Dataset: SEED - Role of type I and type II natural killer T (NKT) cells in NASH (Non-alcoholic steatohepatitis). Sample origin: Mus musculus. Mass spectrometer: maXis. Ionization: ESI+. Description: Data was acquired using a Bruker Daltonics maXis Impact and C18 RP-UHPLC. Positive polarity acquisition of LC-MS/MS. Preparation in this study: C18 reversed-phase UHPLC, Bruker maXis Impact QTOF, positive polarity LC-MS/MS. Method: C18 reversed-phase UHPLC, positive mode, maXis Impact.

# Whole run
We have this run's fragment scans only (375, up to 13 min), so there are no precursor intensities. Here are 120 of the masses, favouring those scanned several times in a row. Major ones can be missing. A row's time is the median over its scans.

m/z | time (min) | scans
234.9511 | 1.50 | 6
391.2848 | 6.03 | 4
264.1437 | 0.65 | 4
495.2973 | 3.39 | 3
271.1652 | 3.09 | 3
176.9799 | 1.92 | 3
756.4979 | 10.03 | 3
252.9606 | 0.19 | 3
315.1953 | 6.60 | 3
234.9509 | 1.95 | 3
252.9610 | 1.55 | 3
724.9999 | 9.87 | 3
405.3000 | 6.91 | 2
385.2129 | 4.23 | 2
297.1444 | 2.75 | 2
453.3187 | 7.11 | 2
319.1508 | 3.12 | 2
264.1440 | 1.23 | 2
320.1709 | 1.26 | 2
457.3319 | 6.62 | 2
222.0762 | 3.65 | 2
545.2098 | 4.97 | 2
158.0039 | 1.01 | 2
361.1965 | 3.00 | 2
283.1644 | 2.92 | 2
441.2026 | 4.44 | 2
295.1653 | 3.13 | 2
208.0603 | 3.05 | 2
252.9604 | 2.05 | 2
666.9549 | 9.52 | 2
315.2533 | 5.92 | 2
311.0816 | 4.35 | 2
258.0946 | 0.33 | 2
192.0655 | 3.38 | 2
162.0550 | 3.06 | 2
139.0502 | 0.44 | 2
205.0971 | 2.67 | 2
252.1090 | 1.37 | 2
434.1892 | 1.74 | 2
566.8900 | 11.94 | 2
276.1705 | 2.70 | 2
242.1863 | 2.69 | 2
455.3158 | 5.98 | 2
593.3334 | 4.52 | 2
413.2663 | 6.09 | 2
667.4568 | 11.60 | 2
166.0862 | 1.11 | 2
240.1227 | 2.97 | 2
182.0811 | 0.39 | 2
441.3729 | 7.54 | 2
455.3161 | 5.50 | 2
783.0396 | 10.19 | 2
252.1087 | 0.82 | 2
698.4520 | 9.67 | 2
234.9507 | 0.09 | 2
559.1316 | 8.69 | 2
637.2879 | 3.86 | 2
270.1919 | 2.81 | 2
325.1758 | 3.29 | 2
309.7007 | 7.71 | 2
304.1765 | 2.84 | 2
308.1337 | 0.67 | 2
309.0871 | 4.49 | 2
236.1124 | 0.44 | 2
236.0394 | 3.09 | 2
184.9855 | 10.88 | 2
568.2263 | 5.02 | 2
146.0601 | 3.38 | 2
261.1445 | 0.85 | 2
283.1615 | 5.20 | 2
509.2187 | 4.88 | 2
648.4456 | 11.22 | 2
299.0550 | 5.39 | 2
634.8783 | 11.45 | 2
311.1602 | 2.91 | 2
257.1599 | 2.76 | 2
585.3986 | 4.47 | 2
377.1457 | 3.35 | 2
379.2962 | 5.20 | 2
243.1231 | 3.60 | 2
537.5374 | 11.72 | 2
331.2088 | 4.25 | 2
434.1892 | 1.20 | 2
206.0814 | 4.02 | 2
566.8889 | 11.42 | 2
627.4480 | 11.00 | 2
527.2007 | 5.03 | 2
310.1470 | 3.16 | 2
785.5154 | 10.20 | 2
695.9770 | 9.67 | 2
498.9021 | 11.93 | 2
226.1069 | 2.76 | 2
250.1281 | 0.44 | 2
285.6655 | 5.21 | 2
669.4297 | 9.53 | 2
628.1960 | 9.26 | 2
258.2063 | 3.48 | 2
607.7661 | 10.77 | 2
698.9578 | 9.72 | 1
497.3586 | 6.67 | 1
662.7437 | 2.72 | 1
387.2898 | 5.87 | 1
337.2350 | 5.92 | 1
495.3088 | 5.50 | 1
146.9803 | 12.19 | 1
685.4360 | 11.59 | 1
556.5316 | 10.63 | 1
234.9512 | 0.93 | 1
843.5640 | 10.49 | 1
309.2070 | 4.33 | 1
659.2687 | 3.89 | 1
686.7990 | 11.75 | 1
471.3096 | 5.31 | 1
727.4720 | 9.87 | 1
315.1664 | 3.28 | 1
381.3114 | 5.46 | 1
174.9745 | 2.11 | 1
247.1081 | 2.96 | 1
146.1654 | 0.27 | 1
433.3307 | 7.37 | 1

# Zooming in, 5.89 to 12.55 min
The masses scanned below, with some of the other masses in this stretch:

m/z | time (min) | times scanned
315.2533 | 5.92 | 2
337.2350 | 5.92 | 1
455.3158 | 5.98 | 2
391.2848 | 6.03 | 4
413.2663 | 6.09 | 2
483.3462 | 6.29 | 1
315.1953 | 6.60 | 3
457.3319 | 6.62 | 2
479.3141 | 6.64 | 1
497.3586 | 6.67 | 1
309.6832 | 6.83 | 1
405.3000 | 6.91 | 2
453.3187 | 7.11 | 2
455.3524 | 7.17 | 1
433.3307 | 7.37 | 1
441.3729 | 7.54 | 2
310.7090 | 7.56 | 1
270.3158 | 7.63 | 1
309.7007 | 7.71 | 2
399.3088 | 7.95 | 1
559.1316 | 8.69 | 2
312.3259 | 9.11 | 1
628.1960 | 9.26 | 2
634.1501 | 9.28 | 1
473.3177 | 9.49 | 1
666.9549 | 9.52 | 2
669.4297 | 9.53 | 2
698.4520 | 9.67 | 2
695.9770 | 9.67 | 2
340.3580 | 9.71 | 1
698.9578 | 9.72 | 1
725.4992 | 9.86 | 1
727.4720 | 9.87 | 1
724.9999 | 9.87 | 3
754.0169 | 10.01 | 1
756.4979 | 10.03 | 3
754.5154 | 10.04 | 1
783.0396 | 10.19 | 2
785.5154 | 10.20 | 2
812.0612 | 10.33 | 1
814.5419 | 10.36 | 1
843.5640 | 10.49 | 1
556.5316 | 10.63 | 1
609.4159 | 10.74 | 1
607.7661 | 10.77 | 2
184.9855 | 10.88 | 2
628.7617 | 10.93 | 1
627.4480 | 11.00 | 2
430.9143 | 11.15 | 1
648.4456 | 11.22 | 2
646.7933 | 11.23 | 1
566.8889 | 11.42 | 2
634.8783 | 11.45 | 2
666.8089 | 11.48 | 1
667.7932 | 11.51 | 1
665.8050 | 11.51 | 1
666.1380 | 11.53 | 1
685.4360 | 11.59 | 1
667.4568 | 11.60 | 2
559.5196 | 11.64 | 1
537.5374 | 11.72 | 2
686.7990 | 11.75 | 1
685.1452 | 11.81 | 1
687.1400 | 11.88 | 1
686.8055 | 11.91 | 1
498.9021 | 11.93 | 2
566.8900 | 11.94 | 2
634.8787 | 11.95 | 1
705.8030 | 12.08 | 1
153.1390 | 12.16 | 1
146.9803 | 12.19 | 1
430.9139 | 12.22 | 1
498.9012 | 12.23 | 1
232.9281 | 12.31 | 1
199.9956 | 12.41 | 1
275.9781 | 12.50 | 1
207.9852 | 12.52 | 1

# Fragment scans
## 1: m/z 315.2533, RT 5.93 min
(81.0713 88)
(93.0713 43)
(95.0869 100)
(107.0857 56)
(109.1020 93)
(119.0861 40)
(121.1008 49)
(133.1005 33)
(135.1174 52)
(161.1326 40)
C18H35O4+; most likely C18H34O4 as [M+H]+. No structure assigned.

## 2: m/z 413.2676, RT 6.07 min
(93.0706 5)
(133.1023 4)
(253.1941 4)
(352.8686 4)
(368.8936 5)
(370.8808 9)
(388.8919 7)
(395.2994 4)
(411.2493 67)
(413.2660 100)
Best ion formula, uncertain: C24H38NaO4+. A better scan would help confirm this.

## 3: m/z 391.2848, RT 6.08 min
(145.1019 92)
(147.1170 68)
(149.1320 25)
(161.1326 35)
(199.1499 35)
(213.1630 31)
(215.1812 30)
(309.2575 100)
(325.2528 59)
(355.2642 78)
[M+H]+ of C24H38O4; best candidate, uncertain: 12-Ketolithocholic acid, CC(CCC(=O)O)C1CCC2C3CCC4CC(O)CCC4(C)C3CC(=O)C12C. Class: Steroids and steroid derivatives.
Fragment ions: 145.1019 C11H13+; 147.1170 C11H15+; 149.1320 C11H17+; 161.1326 C12H17+; 309.2575 C23H33+; 325.2528 C23H33O+; 355.2642 C24H35O2+
Chance of each structure for C24H38O4 [M+H]+: 0.54 12-Ketolithocholic acid, CC(CCC(=O)O)C1CCC2C3CCC4CC(O)CCC4(C)C3CC(=O)C12C; 0.05 CC(CC(O)C(=O)O)C1CCC2C3CCC4CCCCC4(C)C3CC(=O)C12C; 0.04 7beta-Hydroxy-12-oxo-5beta-cholan-24-oic Acid, CC(CCC(=O)O)C1CCC2C3C(O)CC4CCCCC4(C)C3CC(=O)C12C; 0.37 other

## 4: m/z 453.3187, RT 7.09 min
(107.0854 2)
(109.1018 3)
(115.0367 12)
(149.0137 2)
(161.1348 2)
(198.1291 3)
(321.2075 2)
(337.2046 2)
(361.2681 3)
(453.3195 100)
C24H46NaO6+; most likely C24H46O6 as [M+Na]+. No structure assigned.
Fragment ions: 107.0854 C8H11+; 109.1018 C8H13+; 115.0367 C3H8NaO3+; 453.3195 C24H46NaO6+ (precursor)

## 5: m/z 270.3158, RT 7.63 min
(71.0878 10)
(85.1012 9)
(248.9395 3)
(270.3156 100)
The ion is C18H40N+.

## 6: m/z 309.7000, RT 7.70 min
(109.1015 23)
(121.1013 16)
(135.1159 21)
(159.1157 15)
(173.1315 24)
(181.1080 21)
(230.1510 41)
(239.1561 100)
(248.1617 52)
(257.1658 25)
By mass alone: 109.1015 C8H13+.

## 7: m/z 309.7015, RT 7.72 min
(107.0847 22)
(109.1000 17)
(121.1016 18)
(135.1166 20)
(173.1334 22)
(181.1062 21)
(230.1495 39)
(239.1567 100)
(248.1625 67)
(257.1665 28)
Unassigned.

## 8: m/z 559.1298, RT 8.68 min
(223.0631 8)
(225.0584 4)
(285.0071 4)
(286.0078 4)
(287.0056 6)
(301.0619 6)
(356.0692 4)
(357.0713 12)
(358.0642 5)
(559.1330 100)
Likely siloxane background ion. A better scan would help confirm this.

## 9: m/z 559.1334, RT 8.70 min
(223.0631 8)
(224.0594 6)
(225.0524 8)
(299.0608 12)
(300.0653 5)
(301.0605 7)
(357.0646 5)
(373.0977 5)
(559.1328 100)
Likely siloxane background ion. A better scan would help confirm this.

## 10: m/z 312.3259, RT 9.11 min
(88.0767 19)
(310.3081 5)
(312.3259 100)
C20H42NO+; most likely C20H41NO as [M+H]+. No structure assigned. A better scan would help confirm this.
Fragment ions: 88.0767 C4H10NO+; 312.3259 C20H42NO+ (precursor)
Chance of each structure for C20H41NO [M+H]+: 0.07 4-hexadecylmorpholine, CCCCCCCCCCCCCCCCN1CCOCC1; 0.03 Icosanamide, CCCCCCCCCCCCCCCCCCCC(N)=O; 0.03 N-hexadecyl-2-methylpropanamide, CCCCCCCCCCCCCCCCNC(=O)C(C)C; 0.87 other

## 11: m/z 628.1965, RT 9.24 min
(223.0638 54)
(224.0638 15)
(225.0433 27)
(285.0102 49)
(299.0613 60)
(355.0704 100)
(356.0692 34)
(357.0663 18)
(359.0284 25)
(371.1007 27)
Likely siloxane background ion.

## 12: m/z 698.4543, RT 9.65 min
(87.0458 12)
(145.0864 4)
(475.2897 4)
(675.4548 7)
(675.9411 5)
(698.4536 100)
Likely siloxane background ion. A better scan would help confirm this.

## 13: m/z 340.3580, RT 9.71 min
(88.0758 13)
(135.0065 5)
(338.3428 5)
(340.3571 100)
C22H46NO+; most likely C22H45NO as [M+H]+. No structure assigned.
Fragment ions: 88.0758 C4H10NO+; 340.3571 C22H46NO+ (precursor)
Chance of each structure for C22H45NO [M+H]+: 0.12 4-octadecylmorpholine, CCCCCCCCCCCCCCCCCCN1CCOCC1; 0.88 other

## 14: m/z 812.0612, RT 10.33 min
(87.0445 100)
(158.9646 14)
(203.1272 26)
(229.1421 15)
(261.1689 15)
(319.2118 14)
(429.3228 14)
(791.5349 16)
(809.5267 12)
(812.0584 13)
By mass alone: 87.0445 C4H7O2+.

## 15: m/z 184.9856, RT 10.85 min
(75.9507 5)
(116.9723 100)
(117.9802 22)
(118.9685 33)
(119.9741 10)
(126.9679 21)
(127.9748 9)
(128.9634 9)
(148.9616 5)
Likely inorganic or metal-containing ion.

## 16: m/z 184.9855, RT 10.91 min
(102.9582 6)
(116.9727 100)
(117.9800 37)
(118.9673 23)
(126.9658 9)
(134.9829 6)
Likely inorganic or metal-containing ion.

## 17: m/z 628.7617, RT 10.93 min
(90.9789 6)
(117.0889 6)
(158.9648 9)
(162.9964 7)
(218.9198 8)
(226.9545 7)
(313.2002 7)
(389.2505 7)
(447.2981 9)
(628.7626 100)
Likely inorganic or metal-containing ion. A better scan would help confirm this.

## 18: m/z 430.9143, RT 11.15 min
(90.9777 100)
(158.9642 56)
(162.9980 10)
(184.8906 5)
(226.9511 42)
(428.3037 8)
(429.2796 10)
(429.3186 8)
Likely salt cluster ion.

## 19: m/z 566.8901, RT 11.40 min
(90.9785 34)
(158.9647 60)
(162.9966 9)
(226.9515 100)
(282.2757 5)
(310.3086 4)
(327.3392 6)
Likely salt cluster ion.

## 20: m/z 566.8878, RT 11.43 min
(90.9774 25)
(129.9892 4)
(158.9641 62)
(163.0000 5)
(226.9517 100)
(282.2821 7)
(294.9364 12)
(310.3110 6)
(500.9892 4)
Likely salt cluster ion.

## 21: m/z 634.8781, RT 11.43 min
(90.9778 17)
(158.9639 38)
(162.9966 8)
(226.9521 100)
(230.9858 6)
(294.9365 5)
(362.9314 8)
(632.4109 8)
Likely salt cluster ion.

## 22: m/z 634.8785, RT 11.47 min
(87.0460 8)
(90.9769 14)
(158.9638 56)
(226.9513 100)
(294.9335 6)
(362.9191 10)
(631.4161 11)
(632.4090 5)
Likely salt cluster ion.

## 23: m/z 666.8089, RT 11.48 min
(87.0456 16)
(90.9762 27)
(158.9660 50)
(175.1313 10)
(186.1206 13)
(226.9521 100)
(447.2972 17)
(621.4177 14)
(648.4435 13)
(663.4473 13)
Likely inorganic or metal-containing ion.

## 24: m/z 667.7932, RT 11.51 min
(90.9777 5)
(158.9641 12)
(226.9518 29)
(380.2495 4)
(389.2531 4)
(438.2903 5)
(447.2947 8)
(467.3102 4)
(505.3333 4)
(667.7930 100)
Likely inorganic or metal-containing ion. A better scan would help confirm this.

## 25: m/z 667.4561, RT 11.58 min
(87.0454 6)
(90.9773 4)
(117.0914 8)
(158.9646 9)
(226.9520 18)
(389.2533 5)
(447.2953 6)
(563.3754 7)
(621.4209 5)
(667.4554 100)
By mass alone: 117.0914 C6H13O2+.

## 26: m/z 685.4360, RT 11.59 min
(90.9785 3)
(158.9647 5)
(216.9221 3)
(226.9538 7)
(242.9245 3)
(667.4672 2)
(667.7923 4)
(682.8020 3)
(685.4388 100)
Best ion formula, uncertain: C42H63NaO4P+. This ion alone may not settle the call.

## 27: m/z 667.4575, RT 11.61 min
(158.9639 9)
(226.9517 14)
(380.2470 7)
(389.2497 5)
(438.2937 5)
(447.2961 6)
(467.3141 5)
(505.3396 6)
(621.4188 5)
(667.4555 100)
Unassigned.

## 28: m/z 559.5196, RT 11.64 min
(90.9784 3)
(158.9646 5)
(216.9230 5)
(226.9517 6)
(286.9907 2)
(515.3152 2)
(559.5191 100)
Likely inorganic or metal-containing ion.

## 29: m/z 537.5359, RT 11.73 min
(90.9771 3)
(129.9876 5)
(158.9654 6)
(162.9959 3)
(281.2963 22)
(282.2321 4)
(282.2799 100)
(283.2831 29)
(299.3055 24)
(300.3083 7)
[M+H]+ of C34H68N2O2; a weak lead is N-[2-(hexadecanoylamino)ethyl]hexadecanamide, CCCCCCCCCCCCCCCC(=O)NCCNC(=O)CCCCCCCCCCCCCCC or something close to it. Class: Fatty Acyls.
Fragment ions: 281.2963 C18H37N2+; 282.2799 C18H36NO+; 299.3055 C18H39N2O+

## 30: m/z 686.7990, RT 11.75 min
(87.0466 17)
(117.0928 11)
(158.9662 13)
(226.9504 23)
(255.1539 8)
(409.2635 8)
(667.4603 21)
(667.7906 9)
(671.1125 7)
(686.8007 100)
Likely inorganic or metal-containing ion. A better scan would help confirm this.

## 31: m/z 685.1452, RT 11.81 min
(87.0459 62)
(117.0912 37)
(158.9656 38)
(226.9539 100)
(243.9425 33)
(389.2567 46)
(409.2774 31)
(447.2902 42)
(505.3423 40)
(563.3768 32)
Likely inorganic or metal-containing ion. A better scan would help confirm this.

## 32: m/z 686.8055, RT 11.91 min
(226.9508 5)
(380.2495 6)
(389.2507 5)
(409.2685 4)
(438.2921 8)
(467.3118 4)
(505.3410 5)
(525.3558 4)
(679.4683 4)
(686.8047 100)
Likely inorganic or metal-containing ion. A better scan would help confirm this.

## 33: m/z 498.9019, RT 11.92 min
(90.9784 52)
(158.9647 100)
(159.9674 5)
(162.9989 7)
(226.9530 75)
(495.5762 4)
Likely salt cluster ion.

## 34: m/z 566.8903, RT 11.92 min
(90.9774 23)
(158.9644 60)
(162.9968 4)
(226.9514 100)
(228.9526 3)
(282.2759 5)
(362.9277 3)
Likely salt cluster ion.

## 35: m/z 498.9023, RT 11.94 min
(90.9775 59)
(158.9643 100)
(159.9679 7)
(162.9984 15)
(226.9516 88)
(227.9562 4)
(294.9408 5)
Likely salt cluster ion.

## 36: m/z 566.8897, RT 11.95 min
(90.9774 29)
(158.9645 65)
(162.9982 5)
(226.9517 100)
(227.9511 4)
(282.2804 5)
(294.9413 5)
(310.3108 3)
Likely salt cluster ion.

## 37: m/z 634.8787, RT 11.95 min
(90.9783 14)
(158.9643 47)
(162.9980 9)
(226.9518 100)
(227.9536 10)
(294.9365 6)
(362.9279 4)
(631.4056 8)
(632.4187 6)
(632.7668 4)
Likely salt cluster ion.

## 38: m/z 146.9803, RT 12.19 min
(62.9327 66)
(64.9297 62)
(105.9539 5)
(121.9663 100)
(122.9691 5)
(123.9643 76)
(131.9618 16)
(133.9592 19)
Likely inorganic or metal-containing ion.

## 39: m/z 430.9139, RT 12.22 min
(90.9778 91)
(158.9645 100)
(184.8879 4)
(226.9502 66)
Likely salt cluster ion.

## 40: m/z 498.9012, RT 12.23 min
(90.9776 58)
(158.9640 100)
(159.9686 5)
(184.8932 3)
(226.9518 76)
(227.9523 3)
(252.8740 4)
Likely salt cluster ion.

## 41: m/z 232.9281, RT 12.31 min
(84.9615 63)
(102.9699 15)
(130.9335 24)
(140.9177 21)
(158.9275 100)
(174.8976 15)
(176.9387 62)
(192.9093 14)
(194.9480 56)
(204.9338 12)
Likely inorganic or metal-containing ion.

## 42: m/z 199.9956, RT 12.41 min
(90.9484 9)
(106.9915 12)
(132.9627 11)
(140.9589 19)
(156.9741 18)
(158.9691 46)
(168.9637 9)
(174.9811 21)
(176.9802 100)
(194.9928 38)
Likely inorganic or metal-containing ion.

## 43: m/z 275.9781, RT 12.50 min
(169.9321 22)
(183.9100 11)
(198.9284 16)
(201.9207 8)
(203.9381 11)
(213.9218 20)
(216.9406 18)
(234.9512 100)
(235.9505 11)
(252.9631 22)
Likely inorganic or metal-containing ion.

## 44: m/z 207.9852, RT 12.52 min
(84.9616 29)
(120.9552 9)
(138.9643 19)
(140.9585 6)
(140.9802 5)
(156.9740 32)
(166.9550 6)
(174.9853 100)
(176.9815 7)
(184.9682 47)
Likely inorganic or metal-containing ion.

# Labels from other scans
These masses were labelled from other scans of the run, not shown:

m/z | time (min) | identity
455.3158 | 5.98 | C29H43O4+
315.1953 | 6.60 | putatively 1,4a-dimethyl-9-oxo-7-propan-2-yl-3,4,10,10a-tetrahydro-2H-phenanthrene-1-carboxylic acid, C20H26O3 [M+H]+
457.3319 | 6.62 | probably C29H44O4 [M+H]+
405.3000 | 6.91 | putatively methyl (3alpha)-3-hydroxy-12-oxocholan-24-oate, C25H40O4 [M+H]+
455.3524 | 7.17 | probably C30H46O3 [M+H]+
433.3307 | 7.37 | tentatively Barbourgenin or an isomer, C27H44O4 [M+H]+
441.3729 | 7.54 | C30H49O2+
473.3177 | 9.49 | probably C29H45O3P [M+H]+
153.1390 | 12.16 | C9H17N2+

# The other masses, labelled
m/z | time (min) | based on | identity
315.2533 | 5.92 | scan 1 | probably C18H34O4 [M+H]+
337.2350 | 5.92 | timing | probably [M+Na]+ of the molecule that gives 315.2533 (C18H34O4)
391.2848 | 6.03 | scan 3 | tentatively 12-Ketolithocholic acid, C24H38O4 [M+H]+
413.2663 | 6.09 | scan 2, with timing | probably [M+Na]+ of the molecule that gives 391.2848 (tentatively 12-Ketolithocholic acid)
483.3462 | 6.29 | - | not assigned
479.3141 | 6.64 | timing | probably [M+Na]+ of the molecule that gives 457.3319 (C29H44O4)
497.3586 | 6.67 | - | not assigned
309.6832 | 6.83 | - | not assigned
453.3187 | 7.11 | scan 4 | probably C24H46O6 [M+Na]+
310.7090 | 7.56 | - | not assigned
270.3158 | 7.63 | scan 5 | probably C18H40N+
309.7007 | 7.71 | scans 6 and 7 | not assigned
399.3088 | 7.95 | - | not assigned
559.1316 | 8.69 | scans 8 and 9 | probably a siloxane background ion
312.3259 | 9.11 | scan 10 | probably C20H41NO [M+H]+
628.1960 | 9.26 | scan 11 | probably a siloxane background ion
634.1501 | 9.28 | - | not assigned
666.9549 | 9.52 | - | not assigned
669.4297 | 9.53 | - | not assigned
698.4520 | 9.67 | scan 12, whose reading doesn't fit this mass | not assigned
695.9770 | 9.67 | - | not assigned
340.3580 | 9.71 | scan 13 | probably C22H45NO [M+H]+
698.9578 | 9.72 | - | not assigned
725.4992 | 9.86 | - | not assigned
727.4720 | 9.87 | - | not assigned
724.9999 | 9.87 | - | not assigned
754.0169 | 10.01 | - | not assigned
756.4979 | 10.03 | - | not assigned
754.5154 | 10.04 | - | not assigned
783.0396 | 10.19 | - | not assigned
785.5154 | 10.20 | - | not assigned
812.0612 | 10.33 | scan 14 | not assigned
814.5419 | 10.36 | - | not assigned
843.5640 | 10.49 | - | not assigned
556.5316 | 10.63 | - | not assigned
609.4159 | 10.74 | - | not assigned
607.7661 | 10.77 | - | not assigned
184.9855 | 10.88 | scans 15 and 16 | probably an inorganic or metal-containing ion
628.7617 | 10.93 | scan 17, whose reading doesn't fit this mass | not assigned
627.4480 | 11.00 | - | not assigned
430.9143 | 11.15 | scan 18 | probably a salt cluster ion
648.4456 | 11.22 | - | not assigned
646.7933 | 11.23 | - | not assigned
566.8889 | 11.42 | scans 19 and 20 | probably a salt cluster ion
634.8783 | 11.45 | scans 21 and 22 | probably a salt cluster ion
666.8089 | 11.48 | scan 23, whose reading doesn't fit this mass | not assigned
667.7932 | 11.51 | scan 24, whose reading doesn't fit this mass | not assigned
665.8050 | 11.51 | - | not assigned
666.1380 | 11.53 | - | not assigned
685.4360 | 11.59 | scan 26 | tentatively C42H63NaO4P+
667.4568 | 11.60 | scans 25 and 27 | not assigned
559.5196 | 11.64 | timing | probably [M+Na]+ of the molecule that gives 537.5374 (tentatively N-[2-(hexadecanoylamino)ethyl]hexadecanamide or an isomer), usually a lab contaminant
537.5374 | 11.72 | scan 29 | tentatively N-[2-(hexadecanoylamino)ethyl]hexadecanamide or an isomer, C34H68N2O2 [M+H]+, usually a lab contaminant
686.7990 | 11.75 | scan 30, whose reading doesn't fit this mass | not assigned
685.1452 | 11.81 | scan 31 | probably an inorganic or metal-containing ion
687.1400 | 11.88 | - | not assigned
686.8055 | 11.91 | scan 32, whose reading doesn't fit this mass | not assigned
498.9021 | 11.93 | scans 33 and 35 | probably a salt cluster ion
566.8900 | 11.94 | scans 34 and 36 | probably a salt cluster ion
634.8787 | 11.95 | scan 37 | probably a salt cluster ion
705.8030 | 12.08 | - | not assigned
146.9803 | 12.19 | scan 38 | probably an inorganic or metal-containing ion
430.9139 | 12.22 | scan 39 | probably a salt cluster ion
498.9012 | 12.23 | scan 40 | probably a salt cluster ion
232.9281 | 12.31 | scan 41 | probably an inorganic or metal-containing ion
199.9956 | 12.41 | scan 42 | probably an inorganic or metal-containing ion
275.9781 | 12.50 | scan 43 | probably an inorganic or metal-containing ion
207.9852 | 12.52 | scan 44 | probably an inorganic or metal-containing ion

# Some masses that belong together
- At 5.92 min, 2 masses probably come from one molecule, C18H34O4: 315.2533 [M+H]+ and 337.2350 [M+Na]+.
- At 6.03 min, 2 masses probably come from one molecule, tentatively 12-Ketolithocholic acid (C24H38O4): 391.2848 [M+H]+ and 413.2663 [M+Na]+.
- At 6.62 min, 2 masses probably come from one molecule, C29H44O4: 457.3319 [M+H]+ and 479.3141 [M+Na]+.
- At 11.72 min, 2 masses probably come from one molecule, tentatively N-[2-(hexadecanoylamino)ethyl]hexadecanamide or an isomer (C34H68N2O2), usually a lab contaminant: 537.5374 [M+H]+ and 559.5196 [M+Na]+.